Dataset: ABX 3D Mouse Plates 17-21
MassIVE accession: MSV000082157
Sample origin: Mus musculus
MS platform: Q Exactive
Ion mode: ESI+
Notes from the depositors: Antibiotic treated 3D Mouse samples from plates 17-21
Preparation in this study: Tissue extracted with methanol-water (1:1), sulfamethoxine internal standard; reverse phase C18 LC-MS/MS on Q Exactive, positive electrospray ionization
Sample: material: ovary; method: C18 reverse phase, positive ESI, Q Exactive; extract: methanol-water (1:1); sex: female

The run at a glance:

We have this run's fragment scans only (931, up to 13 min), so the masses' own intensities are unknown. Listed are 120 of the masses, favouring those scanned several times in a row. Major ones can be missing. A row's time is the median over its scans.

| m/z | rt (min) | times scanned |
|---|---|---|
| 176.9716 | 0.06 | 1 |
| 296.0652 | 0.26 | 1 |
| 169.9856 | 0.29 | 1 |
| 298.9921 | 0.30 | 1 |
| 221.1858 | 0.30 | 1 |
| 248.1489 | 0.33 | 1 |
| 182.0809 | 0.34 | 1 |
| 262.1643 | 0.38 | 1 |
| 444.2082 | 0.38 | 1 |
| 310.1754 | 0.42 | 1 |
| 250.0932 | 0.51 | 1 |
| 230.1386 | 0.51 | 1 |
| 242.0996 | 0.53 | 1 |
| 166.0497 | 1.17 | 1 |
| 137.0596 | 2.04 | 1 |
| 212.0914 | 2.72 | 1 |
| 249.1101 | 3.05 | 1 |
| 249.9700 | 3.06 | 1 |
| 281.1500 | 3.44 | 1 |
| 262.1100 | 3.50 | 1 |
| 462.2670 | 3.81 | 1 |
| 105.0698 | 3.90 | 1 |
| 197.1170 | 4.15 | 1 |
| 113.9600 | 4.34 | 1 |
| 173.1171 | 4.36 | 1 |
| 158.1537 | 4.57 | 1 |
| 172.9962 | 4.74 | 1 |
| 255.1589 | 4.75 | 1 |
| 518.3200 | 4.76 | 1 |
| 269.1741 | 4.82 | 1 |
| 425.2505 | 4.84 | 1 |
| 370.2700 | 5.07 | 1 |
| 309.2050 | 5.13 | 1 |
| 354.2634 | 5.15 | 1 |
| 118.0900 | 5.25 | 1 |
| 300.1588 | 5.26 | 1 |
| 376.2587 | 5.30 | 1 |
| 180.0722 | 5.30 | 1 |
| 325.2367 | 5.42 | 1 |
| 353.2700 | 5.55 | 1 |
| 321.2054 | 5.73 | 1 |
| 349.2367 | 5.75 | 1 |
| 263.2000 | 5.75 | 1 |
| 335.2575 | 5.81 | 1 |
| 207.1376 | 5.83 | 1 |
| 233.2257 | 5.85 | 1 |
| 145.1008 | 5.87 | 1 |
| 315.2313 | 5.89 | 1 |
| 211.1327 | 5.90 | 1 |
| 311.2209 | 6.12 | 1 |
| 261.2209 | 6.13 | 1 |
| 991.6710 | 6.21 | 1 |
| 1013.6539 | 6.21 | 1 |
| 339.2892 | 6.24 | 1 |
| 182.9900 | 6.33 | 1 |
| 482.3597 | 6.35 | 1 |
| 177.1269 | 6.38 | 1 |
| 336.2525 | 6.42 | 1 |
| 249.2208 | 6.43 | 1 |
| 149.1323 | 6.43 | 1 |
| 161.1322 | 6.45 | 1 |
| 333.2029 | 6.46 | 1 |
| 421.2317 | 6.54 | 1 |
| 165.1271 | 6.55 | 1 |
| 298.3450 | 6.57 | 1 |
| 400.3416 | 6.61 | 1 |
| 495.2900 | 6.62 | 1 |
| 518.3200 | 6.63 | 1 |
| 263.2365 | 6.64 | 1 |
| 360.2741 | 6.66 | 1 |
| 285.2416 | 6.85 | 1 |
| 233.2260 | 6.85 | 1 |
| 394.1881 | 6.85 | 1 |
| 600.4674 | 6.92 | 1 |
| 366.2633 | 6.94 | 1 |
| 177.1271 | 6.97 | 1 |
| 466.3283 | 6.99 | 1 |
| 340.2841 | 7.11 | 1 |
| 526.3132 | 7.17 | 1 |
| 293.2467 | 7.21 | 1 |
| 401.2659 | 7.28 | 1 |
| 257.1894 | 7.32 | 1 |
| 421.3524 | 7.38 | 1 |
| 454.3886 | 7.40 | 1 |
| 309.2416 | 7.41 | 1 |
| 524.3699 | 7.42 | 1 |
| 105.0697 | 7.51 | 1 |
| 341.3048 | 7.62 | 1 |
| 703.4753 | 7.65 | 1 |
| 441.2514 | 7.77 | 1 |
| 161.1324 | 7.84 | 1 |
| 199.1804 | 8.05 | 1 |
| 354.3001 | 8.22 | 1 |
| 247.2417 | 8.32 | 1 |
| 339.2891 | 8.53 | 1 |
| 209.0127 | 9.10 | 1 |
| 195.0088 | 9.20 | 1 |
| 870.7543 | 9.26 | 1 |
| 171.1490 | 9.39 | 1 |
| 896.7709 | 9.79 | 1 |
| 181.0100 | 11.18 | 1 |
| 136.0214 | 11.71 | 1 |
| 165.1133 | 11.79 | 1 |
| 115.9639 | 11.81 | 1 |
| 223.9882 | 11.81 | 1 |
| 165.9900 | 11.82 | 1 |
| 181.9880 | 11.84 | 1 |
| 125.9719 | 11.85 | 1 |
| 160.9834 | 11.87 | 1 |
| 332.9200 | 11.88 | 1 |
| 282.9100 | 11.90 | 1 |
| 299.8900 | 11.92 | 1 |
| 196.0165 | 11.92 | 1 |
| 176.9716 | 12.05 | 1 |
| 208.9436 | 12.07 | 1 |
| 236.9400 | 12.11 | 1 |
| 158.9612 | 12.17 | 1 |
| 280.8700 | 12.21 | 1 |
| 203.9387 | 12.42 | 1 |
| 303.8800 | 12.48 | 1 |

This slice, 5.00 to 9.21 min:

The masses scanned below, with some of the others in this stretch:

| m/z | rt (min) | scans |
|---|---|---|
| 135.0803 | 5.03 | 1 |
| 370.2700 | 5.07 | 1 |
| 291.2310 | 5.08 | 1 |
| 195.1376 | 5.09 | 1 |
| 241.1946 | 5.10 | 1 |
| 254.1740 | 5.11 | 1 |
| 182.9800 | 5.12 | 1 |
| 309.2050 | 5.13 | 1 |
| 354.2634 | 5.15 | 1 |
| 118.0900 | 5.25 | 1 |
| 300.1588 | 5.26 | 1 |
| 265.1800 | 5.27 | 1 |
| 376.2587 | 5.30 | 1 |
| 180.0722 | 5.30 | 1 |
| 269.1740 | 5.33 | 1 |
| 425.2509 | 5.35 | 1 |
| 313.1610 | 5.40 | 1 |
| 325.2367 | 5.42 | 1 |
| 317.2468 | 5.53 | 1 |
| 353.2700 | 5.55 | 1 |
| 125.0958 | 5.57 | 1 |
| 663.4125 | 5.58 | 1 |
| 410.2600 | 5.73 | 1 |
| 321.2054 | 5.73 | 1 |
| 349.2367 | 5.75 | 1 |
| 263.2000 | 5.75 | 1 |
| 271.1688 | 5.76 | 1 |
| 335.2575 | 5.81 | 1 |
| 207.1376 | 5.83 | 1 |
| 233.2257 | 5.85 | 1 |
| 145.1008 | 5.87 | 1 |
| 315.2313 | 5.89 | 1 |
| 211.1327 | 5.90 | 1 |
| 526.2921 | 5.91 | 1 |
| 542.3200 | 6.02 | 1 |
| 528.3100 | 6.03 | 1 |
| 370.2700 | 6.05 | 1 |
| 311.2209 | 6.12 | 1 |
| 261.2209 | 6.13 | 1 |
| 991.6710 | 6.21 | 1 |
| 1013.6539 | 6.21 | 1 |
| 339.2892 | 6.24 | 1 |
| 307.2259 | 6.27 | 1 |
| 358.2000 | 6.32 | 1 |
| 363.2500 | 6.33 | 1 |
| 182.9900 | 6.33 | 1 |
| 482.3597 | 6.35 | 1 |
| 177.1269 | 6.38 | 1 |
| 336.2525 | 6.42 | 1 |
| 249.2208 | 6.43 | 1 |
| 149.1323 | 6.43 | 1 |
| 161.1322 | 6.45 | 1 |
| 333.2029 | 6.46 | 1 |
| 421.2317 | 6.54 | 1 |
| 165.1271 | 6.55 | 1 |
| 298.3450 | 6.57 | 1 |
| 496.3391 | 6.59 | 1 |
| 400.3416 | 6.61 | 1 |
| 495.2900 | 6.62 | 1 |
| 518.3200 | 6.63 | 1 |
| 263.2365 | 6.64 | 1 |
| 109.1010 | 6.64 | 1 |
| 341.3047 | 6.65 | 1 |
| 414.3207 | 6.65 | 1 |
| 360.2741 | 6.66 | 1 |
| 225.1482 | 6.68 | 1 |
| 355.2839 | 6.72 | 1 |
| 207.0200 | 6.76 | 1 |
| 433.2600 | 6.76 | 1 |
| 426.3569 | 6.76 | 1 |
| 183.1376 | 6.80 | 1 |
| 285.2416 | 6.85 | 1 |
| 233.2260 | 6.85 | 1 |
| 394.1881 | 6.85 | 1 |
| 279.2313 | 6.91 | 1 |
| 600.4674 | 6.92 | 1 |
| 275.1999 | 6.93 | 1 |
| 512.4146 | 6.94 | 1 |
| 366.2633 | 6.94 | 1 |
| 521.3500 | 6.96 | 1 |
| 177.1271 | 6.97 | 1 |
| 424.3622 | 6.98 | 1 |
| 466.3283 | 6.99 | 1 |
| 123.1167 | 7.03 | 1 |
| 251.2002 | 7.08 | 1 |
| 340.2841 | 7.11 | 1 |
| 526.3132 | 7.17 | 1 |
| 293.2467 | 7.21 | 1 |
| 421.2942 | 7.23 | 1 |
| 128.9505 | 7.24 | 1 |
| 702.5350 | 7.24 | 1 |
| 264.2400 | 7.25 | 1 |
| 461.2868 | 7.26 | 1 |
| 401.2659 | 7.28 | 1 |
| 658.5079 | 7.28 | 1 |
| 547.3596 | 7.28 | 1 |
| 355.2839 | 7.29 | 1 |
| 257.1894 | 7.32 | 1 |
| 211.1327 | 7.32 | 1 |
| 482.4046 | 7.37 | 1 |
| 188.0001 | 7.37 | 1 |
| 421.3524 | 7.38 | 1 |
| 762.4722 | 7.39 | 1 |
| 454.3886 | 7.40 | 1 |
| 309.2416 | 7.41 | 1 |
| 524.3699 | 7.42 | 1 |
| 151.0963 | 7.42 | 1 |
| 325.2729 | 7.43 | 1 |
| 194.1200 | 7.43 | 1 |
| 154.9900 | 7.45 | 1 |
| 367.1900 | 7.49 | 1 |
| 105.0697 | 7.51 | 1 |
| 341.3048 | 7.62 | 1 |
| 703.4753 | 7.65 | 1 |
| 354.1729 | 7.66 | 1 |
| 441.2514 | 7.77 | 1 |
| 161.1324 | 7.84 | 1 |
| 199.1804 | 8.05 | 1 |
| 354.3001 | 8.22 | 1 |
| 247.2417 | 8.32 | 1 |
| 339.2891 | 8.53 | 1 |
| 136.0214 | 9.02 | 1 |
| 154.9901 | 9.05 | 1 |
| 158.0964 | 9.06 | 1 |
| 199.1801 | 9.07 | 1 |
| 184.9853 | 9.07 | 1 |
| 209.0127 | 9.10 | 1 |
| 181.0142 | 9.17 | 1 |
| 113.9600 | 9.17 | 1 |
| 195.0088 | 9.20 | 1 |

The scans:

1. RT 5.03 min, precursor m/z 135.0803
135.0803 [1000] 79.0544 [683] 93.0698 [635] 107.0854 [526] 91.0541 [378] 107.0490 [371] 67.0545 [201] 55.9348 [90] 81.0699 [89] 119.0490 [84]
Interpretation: Ion formula C9H11O+; adduct and structure open.
Peak assignments:
- 135.0803: C9H11O+ (precursor)
- 119.0490: C8H7O+ (CH4 lost)
- 107.0854: C8H11+ (CO lost)
- 107.0490: C7H7O+ (C2H4 lost)
- 93.0698: C7H9+ (C2H2O lost)
- 91.0541: C7H7+ (C2H4O lost)
- 81.0699: C6H9+ (C3H2O lost)
- 79.0544: C6H7+ (C3H4O lost)
- 67.0545: C5H7+ (C4H4O lost)

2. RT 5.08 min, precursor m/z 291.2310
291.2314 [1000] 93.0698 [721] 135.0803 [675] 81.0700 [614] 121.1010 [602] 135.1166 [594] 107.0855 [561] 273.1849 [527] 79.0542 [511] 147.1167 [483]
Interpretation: Ion formula C19H31O2+; adduct and structure open.
Peak assignments:
- 291.2314: C19H31O2+ (precursor)
- 147.1167: C11H15+
- 135.1166: C10H15+
- 135.0803: C9H11O+
- 121.1010: C9H13+
- 107.0855: C8H11+
- 93.0698: C7H9+
- 81.0700: C6H9+
- 79.0542: C6H7+

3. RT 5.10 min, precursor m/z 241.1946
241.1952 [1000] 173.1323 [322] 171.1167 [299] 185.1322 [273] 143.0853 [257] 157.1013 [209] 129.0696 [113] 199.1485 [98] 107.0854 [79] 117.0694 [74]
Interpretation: Ion formula C18H25+; adduct and structure open.
Peak assignments:
- 241.1952: C18H25+ (precursor)
- 199.1485: C15H19+ (C3H6 lost)
- 185.1322: C14H17+ (C4H8 lost)
- 173.1323: C13H17+ (C5H8 lost)
- 171.1167: C13H15+ (C5H10 lost)
- 157.1013: C12H13+ (C6H12 lost)
- 143.0853: C11H11+ (C7H14 lost)
- 129.0696: C10H9+
- 117.0694: C9H9+
- 107.0854: C8H11+

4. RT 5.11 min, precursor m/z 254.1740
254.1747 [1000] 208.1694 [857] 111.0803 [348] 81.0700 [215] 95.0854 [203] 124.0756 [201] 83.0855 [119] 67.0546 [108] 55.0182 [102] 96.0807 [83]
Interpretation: Ion formula C14H24NO3+; adduct and structure open.
Peak assignments:
- 254.1747: C14H24NO3+ (precursor)
- 208.1694: C13H22NO+ (CH2O2 lost)
- 124.0756: C7H10NO+
- 111.0803: C7H11O+
- 96.0807: C6H10N+
- 95.0854: C7H11+
- 83.0855: C6H11+
- 81.0700: C6H9+
- 67.0546: C5H7+
- 55.0182: C3H3O+

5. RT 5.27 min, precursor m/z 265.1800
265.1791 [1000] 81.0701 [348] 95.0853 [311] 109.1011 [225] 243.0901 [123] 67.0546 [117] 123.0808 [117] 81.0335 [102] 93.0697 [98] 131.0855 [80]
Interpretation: Ion formula probably C16H25O3+.
Peak assignments:
- 265.1791: C16H25O3+ (precursor)
- 131.0855: C10H11+
- 123.0808: C8H11O+
- 109.1011: C8H13+
- 95.0853: C7H11+
- 93.0697: C7H9+
- 81.0701: C6H9+
- 81.0335: C5H5O+
- 67.0546: C5H7+

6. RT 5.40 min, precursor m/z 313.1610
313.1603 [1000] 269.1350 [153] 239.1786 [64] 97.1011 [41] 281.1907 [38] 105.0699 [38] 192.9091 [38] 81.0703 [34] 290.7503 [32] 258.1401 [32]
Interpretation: Formula candidates: C20H25OS+ 0.80. If C20H25OS+: assigned ions: 281.1907 C20H25O+, 269.1350 C18H21S+, 239.1786 C18H23+, 105.0699 C8H9+, 97.1011 C7H13+, 81.0703 C6H9+.

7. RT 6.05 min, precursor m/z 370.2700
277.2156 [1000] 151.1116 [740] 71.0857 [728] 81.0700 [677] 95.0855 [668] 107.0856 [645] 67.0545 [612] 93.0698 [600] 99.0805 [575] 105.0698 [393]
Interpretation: By mass alone: 151.1116 C10H15O+, 107.0856 C8H11+, 105.0698 C8H9+, 99.0805 C6H11O+, 95.0855 C7H11+, 93.0698 C7H9+, 81.0700 C6H9+, 71.0857 C5H11+, 67.0545 C5H7+. Formula candidates: C19H36N3O4+ 0.27.

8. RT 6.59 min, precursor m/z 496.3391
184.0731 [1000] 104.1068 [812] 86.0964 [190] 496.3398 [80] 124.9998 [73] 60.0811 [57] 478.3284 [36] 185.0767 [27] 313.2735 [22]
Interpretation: [M+H]+ of LPC 16:0, C24H50NO7P (rule-based lipid annotation). Branching and the place of the chain on the backbone are not determined.
Peak assignments:
- 496.3398: C24H51NO7P+ (precursor)
- 184.0731: C5H15NO4P+
- 124.9998: C2H6O4P+
- 104.1068: C5H14NO+
- 86.0964: C5H12N+
- 60.0811: C3H10N+

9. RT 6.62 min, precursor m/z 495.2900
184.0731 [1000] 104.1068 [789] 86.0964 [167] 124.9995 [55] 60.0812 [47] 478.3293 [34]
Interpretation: By mass alone: 104.1068 C5H14NO+, 86.0964 C5H12N+. Possible markers: 104.1068 (choline).

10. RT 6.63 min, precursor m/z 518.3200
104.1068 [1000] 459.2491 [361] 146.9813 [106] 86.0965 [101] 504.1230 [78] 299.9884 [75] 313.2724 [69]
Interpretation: Comes out with scan 8, and the two masses fit one molecule, C24H50NO7P, as [M+H]+ there and [M+Na]+ here. C24H50NO7P, seen as [M+Na]+: LPC 16:0. Branching and the place of the chain on the backbone are not determined.
Peak assignments:
- 459.2491: C21H41NaO7P+ (C3H9N lost)
- 313.2724: C19H37O3+
- 146.9813: C2H5NaO4P+
- 104.1068: C5H14NO+
- 86.0965: C5H12N+

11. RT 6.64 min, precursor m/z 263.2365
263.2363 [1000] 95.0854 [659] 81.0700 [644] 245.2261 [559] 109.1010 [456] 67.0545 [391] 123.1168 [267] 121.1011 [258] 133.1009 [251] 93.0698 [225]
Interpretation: Ion formula C18H31O+; adduct and structure open.
Peak assignments:
- 263.2363: C18H31O+ (precursor)
- 245.2261: C18H29+ (H2O lost)
- 133.1009: C10H13+
- 123.1168: C9H15+
- 121.1011: C9H13+
- 109.1010: C8H13+
- 95.0854: C7H11+
- 93.0698: C7H9+
- 81.0700: C6H9+
- 67.0545: C5H7+

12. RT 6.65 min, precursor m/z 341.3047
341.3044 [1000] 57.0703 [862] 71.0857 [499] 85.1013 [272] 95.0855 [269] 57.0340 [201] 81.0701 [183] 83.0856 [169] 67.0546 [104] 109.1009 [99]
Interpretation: Ion formula C21H41O3+; adduct and structure open.
Peak assignments:
- 341.3044: C21H41O3+ (precursor)
- 109.1009: C8H13+
- 95.0855: C7H11+
- 85.1013: C6H13+
- 83.0856: C6H11+
- 81.0701: C6H9+
- 71.0857: C5H11+
- 67.0546: C5H7+
- 57.0703: C4H9+
- 57.0340: C3H5O+

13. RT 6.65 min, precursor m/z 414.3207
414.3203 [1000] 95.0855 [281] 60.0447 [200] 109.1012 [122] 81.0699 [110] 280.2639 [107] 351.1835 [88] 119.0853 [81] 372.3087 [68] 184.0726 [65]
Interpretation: Ion formula C23H44NO5+; adduct and structure open.
Peak assignments:
- 414.3203: C23H44NO5+ (precursor)
- 280.2639: C18H34NO+
- 119.0853: C9H11+
- 109.1012: C8H13+
- 95.0855: C7H11+
- 81.0699: C6H9+
- 60.0447: C2H6NO+

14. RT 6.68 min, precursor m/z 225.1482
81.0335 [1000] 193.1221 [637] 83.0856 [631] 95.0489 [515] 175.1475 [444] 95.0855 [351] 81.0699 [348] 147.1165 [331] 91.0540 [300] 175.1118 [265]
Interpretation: C13H21O3+; most likely C13H20O3 as [M+H]+. No structure assigned.
Peak assignments:
- 193.1221: C12H17O2+ (CH4O lost)
- 175.1118: C12H15O+
- 147.1165: C11H15+ (C2H6O3 lost)
- 95.0855: C7H11+
- 95.0489: C6H7O+
- 91.0540: C7H7+
- 83.0856: C6H11+
- 81.0699: C6H9+
- 81.0335: C5H5O+
Candidates for C13H20O3 [M+H]+, with the chance of each:
- methyl 8-(furan-2-yl)octanoate, COC(=O)CCCCCCCc1ccco1, p=0.43
- 1-(furan-2-yl)-6-methoxy-6-methylheptan-3-one, COC(C)(C)CCC(=O)CCc1ccco1, p=0.04
- not listed, p=0.53

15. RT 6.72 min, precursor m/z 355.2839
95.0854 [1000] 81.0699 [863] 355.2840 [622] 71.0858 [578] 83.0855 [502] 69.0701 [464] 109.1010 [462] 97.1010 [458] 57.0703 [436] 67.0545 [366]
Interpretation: Ion formula C21H39O4+; adduct and structure open.
Peak assignments:
- 355.2840: C21H39O4+ (precursor)
- 109.1010: C8H13+
- 97.1010: C7H13+
- 95.0854: C7H11+
- 83.0855: C6H11+
- 81.0699: C6H9+
- 71.0858: C5H11+
- 69.0701: C5H9+
- 67.0545: C5H7+
- 57.0703: C4H9+

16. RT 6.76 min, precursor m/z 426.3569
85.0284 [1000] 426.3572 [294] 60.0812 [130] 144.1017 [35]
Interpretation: Ion formula C25H48NO4+; adduct and structure open.
Peak assignments:
- 426.3572: C25H48NO4+ (precursor)
- 85.0284: C4H5O2+
- 60.0812: C3H10N+

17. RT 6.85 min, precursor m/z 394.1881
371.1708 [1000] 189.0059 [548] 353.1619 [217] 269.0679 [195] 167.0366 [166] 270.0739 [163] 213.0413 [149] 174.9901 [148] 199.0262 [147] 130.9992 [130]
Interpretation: Unknown.

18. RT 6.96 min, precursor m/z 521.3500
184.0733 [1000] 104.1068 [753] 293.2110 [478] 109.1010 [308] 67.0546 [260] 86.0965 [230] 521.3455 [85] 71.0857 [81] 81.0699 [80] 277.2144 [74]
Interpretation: By mass alone: 109.1010 C8H13+, 104.1068 C5H14NO+, 86.0965 C5H12N+, 81.0699 C6H9+, 71.0857 C5H11+, 67.0546 C5H7+. Possible markers: 104.1068 (choline).

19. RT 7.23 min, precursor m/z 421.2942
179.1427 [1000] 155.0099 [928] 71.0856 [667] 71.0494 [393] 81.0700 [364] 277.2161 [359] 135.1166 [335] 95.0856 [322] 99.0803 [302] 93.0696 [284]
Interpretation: Ion formula probably C25H41O5+.
Peak assignments:
- 277.2161: C18H29O2+
- 179.1427: C12H19O+
- 135.1166: C10H15+
- 99.0803: C6H11O+
- 95.0856: C7H11+
- 93.0696: C7H9+
- 81.0700: C6H9+
- 71.0856: C5H11+
- 71.0494: C4H7O+

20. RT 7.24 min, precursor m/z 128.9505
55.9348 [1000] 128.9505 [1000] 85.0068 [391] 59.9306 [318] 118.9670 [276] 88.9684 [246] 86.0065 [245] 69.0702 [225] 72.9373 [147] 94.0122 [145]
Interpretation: Likely inorganic or metal-containing ion.

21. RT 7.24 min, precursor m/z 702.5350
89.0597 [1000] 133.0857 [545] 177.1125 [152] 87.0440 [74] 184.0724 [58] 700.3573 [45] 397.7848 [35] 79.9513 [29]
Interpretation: C35H76NO12+; most likely C35H72O12 as [M+NH4]+. No structure assigned.
Peak assignments:
- 177.1125: C8H17O4+
- 133.0857: C6H13O3+
- 89.0597: C4H9O2+
- 87.0440: C4H7O2+
Candidates for C35H72O12 [M+NH4]+, with the chance of each:
- CCCCCCCCCCCCCOCCOCCOCCOCCOCCOCCOCCOCCOCCOCCOCCO, p=0.46
- CC(C)CCCCCCCCCCOCCOCCOCCOCCOCCOCCOCCOCCOCCOCCOCCO, p=0.04
- not listed, p=0.50

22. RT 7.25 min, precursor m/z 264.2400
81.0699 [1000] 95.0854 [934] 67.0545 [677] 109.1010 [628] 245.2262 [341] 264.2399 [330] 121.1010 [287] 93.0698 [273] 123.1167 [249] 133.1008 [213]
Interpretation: Ion formula C18H31O+; adduct and structure open. What was isolated is the M+1 isotope of that ion.

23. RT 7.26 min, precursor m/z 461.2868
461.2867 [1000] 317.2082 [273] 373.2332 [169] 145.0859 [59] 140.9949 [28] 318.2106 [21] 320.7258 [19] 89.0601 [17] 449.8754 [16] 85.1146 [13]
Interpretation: Ion formula probably C25H42NaO6+.
Peak assignments:
- 461.2867: C25H42NaO6+ (precursor)
- 317.2082: C18H30NaO3+
- 145.0859: C7H13O3+

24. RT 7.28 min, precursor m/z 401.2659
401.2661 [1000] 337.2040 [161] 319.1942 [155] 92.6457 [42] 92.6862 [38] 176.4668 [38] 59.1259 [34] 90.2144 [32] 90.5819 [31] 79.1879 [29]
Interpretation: Ion formula C23H38NaO4+; adduct and structure open. This ion alone may not settle the call.

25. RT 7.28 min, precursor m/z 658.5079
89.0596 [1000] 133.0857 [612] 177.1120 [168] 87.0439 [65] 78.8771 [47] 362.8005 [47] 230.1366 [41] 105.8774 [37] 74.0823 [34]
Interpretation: C33H72NO11+; most likely C33H68O11 as [M+NH4]+. No structure assigned.
Peak assignments:
- 177.1120: C8H17O4+
- 133.0857: C6H13O3+
- 89.0596: C4H9O2+
- 87.0439: C4H7O2+
Candidates for C33H68O11 [M+NH4]+, with the chance of each:
- C13-Alcohol-10-ethoxylate, CCCCCCCCCCCCCOCCOCCOCCOCCOCCOCCOCCOCCOCCOCCO, p=0.23
- CCCCCCCCCCCC(C)OCCOCCOCCOCCOCCOCCOCCOCCOCCOCCO, p=0.20
- CC(C)CCCCCCCCCCOCCOCCOCCOCCOCCOCCOCCOCCOCCOCCO, p=0.05
- not listed, p=0.52

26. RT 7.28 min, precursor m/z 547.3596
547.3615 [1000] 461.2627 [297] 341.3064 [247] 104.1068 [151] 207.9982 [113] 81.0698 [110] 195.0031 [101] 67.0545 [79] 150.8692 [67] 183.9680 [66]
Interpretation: Ion formula probably C27H56KO8+. This ion alone may not settle the call.

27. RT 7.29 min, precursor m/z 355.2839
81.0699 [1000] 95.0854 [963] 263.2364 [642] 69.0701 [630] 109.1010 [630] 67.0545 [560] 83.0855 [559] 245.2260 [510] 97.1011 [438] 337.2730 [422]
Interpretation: C21H39O4+; most likely C21H38O4 as [M+H]+. No structure assigned.
Peak assignments:
- 337.2730: C21H37O3+ (H2O lost)
- 263.2364: C18H31O+ (C3H8O3 lost)
- 245.2260: C18H29+
- 109.1010: C8H13+
- 97.1011: C7H13+
- 95.0854: C7H11+
- 83.0855: C6H11+
- 81.0699: C6H9+
- 69.0701: C5H9+
- 67.0545: C5H7+

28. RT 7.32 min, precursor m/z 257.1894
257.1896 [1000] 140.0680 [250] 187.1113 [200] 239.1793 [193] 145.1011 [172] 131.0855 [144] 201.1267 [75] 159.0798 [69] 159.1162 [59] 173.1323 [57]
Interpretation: Ion formula C18H25O+; adduct and structure open.
Peak assignments:
- 257.1896: C18H25O+ (precursor)
- 239.1793: C18H23+ (H2O lost)
- 201.1267: C14H17O+ (C4H8 lost)
- 187.1113: C13H15O+ (C5H10 lost)
- 173.1323: C13H17+ (C5H8O lost)
- 159.1162: C12H15+ (C6H10O lost)
- 159.0798: C11H11O+ (C7H14 lost)
- 145.1011: C11H13+
- 131.0855: C10H11+

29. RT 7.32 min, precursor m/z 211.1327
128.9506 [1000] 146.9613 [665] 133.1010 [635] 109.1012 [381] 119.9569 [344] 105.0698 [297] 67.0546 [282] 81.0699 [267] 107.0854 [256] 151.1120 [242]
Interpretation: C12H19O3+; most likely C12H18O3 as [M+H]+. No structure assigned.
Peak assignments:
- 151.1120: C10H15O+ (C2H4O2 lost)
- 133.1010: C10H13+ (C2H6O3 lost)
- 109.1012: C8H13+
- 107.0854: C8H11+
- 105.0698: C8H9+
- 81.0699: C6H9+
- 67.0546: C5H7+

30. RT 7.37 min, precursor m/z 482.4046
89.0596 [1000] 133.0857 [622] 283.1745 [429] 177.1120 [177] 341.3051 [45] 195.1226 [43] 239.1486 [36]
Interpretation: C25H56NO7+; most likely C25H52O7 as [M+NH4]+. No structure assigned.
Peak assignments:
- 283.1745: C12H27O7+
- 195.1226: C8H19O5+
Candidates for C25H52O7 [M+NH4]+, with the chance of each:
- CCCCCCCCCCCCCOCCOCCOCCOCCOCCOCCO, p=0.27
- CCCCCCCCCCCC(C)OCCOCCOCCOCCOCCOCCO (in silico), p=0.08
- not listed, p=0.65

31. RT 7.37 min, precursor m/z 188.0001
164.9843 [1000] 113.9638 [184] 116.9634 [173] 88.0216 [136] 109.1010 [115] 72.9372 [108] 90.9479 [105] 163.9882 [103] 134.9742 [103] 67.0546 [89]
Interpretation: Likely inorganic or metal-containing ion.

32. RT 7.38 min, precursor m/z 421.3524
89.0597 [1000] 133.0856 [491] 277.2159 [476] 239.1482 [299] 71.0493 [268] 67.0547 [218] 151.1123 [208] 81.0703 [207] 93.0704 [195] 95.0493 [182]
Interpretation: C23H49O6+; most likely C23H48O6 as [M+H]+. No structure assigned. This scan alone may not settle the call.
Peak assignments:
- 239.1482: C10H23O6+
- 151.1123: C10H15O+
- 95.0493: C6H7O+
- 93.0704: C7H9+
- 81.0703: C6H9+
- 71.0493: C4H7O+
- 67.0547: C5H7+

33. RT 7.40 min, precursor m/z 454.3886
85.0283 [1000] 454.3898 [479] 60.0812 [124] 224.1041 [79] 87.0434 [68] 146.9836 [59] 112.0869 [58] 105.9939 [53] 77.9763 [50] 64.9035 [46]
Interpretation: Ion formula probably C27H52NO4+.
Peak assignments:
- 454.3898: C27H52NO4+ (precursor)
- 87.0434: C4H7O2+
- 85.0283: C4H5O2+
- 60.0812: C3H10N+

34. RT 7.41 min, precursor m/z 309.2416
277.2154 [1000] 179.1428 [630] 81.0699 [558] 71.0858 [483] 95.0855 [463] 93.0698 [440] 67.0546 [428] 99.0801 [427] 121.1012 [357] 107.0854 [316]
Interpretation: A weak lead: FA 18:3;O methyl ester, C19H32O3, [M+H]+.
Peak assignments:
- 277.2154: C18H29O2+ (CH4O lost)
- 179.1428: C12H19O+
- 121.1012: C9H13+
- 107.0854: C8H11+
- 99.0801: C6H11O+
- 95.0855: C7H11+
- 93.0698: C7H9+
- 81.0699: C6H9+
- 71.0858: C5H11+
- 67.0546: C5H7+

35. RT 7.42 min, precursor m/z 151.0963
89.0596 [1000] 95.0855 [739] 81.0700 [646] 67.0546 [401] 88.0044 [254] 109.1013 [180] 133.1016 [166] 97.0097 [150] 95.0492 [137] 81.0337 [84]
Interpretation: [M+H]+ of C6H14O4, probably Triethylene glycol, OCCOCCOCCO.

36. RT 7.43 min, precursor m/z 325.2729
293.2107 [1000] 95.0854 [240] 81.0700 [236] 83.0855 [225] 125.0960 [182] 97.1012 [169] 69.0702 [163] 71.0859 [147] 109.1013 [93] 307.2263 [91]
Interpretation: Ion formula C20H37O3+; adduct and structure open.
Peak assignments:
- 125.0960: C8H13O+
- 109.1013: C8H13+
- 97.1012: C7H13+
- 95.0854: C7H11+
- 83.0855: C6H11+
- 81.0700: C6H9+
- 71.0859: C5H11+
- 69.0702: C5H9+

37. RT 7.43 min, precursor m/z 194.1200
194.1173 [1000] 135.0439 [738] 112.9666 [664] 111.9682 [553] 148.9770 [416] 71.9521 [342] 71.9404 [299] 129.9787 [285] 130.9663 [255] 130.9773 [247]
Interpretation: C11H16NO2+; most likely C11H15NO2 as [M+H]+. No structure assigned. Much of the strong signal is not assigned to this ion.

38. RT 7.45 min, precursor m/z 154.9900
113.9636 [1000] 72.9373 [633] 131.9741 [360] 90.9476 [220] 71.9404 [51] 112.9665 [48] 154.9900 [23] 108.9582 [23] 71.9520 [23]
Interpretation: Likely inorganic or metal-containing ion.

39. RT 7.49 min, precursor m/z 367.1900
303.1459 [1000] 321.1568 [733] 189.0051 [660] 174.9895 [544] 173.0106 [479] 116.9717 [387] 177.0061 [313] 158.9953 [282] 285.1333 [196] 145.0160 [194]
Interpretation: Not annotated.

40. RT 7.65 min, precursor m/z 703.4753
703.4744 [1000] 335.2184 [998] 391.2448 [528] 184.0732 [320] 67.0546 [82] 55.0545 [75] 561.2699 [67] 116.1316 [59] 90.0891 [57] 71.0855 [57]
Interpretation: By mass alone: 71.0855 C5H11+, 67.0546 C5H7+, 55.0545 C4H7+. Formula candidates: C39H68NaO9+ 0.22.

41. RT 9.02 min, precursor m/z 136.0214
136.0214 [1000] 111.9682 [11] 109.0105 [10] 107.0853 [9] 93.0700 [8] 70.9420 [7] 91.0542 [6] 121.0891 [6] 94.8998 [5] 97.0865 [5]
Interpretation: Ion formula C7H6NS+; adduct and structure open. This scan alone may not settle the call.

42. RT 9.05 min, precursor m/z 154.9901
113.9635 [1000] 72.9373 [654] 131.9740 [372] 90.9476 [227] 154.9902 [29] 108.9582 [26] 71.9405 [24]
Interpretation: Likely inorganic or metal-containing ion.

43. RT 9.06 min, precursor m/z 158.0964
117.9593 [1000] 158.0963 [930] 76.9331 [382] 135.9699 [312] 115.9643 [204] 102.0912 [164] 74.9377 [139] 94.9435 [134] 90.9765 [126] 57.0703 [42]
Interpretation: Likely inorganic or metal-containing ion.

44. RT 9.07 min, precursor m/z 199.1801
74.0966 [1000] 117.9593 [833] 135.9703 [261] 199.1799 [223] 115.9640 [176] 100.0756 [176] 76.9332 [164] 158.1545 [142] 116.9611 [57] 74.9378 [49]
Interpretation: C11H23N2O+; most likely C11H22N2O as [M+H]+. No structure assigned.

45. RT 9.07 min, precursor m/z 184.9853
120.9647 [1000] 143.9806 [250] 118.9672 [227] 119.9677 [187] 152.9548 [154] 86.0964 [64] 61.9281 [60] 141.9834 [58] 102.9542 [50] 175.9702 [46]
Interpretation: Likely inorganic or metal-containing ion.

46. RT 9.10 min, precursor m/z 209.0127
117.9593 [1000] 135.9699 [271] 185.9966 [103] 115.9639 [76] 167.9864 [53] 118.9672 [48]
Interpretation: Likely inorganic or metal-containing ion.

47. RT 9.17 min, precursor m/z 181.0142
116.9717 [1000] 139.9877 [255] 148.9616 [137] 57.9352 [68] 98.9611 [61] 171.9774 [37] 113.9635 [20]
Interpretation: Likely inorganic or metal-containing ion.

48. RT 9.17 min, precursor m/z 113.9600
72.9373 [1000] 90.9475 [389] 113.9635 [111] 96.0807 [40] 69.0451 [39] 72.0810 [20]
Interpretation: Likely inorganic or metal-containing ion.

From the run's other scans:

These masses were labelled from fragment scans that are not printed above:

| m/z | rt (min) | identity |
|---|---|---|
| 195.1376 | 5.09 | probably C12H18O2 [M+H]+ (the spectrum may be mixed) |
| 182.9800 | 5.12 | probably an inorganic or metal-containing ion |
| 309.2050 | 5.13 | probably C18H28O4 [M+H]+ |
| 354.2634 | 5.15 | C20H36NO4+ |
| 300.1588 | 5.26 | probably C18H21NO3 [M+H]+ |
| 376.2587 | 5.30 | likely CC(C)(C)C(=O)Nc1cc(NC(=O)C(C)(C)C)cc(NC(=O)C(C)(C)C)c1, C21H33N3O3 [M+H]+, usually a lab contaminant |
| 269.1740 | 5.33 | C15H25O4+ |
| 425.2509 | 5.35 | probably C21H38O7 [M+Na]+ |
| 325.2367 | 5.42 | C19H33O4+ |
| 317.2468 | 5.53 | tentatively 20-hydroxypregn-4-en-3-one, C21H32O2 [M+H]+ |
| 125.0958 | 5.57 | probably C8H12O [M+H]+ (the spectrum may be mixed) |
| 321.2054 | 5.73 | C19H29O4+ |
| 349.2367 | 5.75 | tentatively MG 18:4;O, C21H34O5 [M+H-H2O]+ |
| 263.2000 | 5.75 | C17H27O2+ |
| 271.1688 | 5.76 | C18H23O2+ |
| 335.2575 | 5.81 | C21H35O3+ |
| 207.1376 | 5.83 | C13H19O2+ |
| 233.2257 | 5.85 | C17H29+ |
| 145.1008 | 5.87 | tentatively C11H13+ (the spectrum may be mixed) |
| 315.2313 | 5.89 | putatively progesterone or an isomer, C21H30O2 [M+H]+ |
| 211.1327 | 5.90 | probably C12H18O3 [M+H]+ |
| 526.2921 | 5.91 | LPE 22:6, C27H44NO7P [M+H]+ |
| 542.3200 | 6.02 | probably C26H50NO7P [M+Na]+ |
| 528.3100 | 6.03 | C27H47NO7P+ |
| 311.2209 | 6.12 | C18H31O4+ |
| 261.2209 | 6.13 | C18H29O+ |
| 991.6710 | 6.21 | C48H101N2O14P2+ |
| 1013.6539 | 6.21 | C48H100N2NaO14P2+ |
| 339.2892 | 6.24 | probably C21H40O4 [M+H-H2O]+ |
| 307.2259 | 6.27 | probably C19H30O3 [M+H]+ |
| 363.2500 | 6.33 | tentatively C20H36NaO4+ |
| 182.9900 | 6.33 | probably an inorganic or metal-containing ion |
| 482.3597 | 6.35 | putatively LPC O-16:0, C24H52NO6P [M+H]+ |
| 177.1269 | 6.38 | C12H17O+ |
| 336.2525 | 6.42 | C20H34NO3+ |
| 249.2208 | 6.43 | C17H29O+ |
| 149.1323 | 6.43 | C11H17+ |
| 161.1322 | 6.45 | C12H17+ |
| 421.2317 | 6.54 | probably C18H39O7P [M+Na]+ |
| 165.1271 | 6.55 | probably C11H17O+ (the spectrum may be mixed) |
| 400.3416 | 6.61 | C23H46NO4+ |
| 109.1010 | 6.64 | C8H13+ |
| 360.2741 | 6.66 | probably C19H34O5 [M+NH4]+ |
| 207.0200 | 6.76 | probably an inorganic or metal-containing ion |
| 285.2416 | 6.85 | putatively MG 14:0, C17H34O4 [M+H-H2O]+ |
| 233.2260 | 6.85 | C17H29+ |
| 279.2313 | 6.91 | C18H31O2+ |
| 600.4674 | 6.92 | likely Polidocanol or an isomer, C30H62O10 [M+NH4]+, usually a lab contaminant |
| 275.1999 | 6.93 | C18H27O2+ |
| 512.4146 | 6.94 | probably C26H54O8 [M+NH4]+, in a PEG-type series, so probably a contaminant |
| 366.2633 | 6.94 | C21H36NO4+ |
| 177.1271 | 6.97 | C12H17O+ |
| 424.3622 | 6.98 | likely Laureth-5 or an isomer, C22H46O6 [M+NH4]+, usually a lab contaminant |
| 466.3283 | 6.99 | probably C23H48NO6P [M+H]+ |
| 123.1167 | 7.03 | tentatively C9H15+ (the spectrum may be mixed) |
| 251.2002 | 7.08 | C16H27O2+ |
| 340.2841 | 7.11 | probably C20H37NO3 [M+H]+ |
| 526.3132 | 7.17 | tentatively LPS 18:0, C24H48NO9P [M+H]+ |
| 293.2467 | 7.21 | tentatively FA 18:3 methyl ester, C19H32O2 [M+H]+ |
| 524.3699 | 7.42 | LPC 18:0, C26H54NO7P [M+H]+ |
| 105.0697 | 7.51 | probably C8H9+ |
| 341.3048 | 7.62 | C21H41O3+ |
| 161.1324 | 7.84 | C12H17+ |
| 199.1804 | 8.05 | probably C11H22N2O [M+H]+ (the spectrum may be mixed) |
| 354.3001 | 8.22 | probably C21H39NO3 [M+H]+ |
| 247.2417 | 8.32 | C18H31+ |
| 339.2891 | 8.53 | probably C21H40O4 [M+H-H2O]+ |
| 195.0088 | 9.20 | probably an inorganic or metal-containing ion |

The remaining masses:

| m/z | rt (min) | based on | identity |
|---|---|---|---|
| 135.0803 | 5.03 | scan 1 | C9H11O+ |
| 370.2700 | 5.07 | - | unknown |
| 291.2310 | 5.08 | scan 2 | C19H31O2+ |
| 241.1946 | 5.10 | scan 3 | C18H25+ |
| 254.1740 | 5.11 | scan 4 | C14H24NO3+ |
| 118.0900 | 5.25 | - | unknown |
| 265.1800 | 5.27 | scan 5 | tentatively C16H25O3+ |
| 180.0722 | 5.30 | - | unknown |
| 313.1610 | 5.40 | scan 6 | unknown |
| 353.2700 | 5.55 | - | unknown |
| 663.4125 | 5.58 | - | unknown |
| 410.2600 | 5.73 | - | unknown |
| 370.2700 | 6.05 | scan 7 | unknown |
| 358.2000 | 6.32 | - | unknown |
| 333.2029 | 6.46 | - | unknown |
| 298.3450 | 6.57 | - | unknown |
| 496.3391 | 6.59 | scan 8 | LPC 16:0, C24H50NO7P [M+H]+ |
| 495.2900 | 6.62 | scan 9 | unknown |
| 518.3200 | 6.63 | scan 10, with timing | probably [M+Na]+ of the molecule that gives 496.3391 (LPC 16:0) |
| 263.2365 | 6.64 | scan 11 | C18H31O+ |
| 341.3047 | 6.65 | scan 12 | C21H41O3+ |
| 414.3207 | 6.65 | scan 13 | C23H44NO5+ |
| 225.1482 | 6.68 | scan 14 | probably C13H20O3 [M+H]+ |
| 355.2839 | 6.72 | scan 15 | C21H39O4+ |
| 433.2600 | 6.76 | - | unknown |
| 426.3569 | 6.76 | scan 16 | C25H48NO4+ |
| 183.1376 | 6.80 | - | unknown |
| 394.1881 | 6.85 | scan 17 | unknown |
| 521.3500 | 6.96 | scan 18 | unknown |
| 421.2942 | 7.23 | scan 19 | tentatively C25H41O5+ |
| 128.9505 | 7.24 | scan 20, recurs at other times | probably an inorganic or metal-containing ion (perhaps background, or a peak's tail) |
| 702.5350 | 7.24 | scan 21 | probably C35H72O12 [M+NH4]+ |
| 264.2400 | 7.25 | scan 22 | perhaps an isotope peak of C18H31O+ |
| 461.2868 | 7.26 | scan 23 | tentatively C25H42NaO6+ |
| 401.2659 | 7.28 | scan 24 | probably C23H38NaO4+ |
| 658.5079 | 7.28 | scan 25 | probably C33H68O11 [M+NH4]+ |
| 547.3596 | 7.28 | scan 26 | tentatively C27H56KO8+ |
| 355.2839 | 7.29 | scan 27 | probably C21H38O4 [M+H]+ |
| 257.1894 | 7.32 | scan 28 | C18H25O+ |
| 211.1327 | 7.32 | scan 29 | probably C12H18O3 [M+H]+ |
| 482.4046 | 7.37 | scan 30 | probably C25H52O7 [M+NH4]+ |
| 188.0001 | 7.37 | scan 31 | probably an inorganic or metal-containing ion |
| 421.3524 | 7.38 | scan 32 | probably C23H48O6 [M+H]+ |
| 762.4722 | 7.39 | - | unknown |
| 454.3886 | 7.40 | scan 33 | tentatively C27H52NO4+ |
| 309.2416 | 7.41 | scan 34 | tentatively FA 18:3;O methyl ester, C19H32O3 [M+H]+ |
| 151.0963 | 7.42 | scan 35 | likely Triethylene glycol, C6H14O4 [M+H]+, usually a lab contaminant |
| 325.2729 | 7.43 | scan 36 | C20H37O3+ |
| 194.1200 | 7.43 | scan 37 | probably C11H15NO2 [M+H]+ (the spectrum may be mixed) |
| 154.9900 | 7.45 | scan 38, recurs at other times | probably an inorganic or metal-containing ion (perhaps background, or a peak's tail) |
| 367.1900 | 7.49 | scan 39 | unknown |
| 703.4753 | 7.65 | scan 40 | unknown |
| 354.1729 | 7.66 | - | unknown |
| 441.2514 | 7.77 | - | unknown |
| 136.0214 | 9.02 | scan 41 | probably C7H6NS+ |
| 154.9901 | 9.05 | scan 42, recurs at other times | probably an inorganic or metal-containing ion (perhaps background, or a peak's tail) |
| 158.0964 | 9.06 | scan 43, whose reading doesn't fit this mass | unknown |
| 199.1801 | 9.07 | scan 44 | probably C11H22N2O [M+H]+ |
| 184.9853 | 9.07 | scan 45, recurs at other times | probably an inorganic or metal-containing ion (perhaps background, or a peak's tail) |
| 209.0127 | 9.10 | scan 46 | probably an inorganic or metal-containing ion |
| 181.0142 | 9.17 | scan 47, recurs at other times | probably an inorganic or metal-containing ion (perhaps background, or a peak's tail) |
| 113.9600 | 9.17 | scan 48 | probably an inorganic or metal-containing ion |

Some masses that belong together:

- At 6.59 min, 2 masses probably come from one molecule, LPC 16:0 (C24H50NO7P): 496.3391 [M+H]+ and 518.3200 [M+Na]+.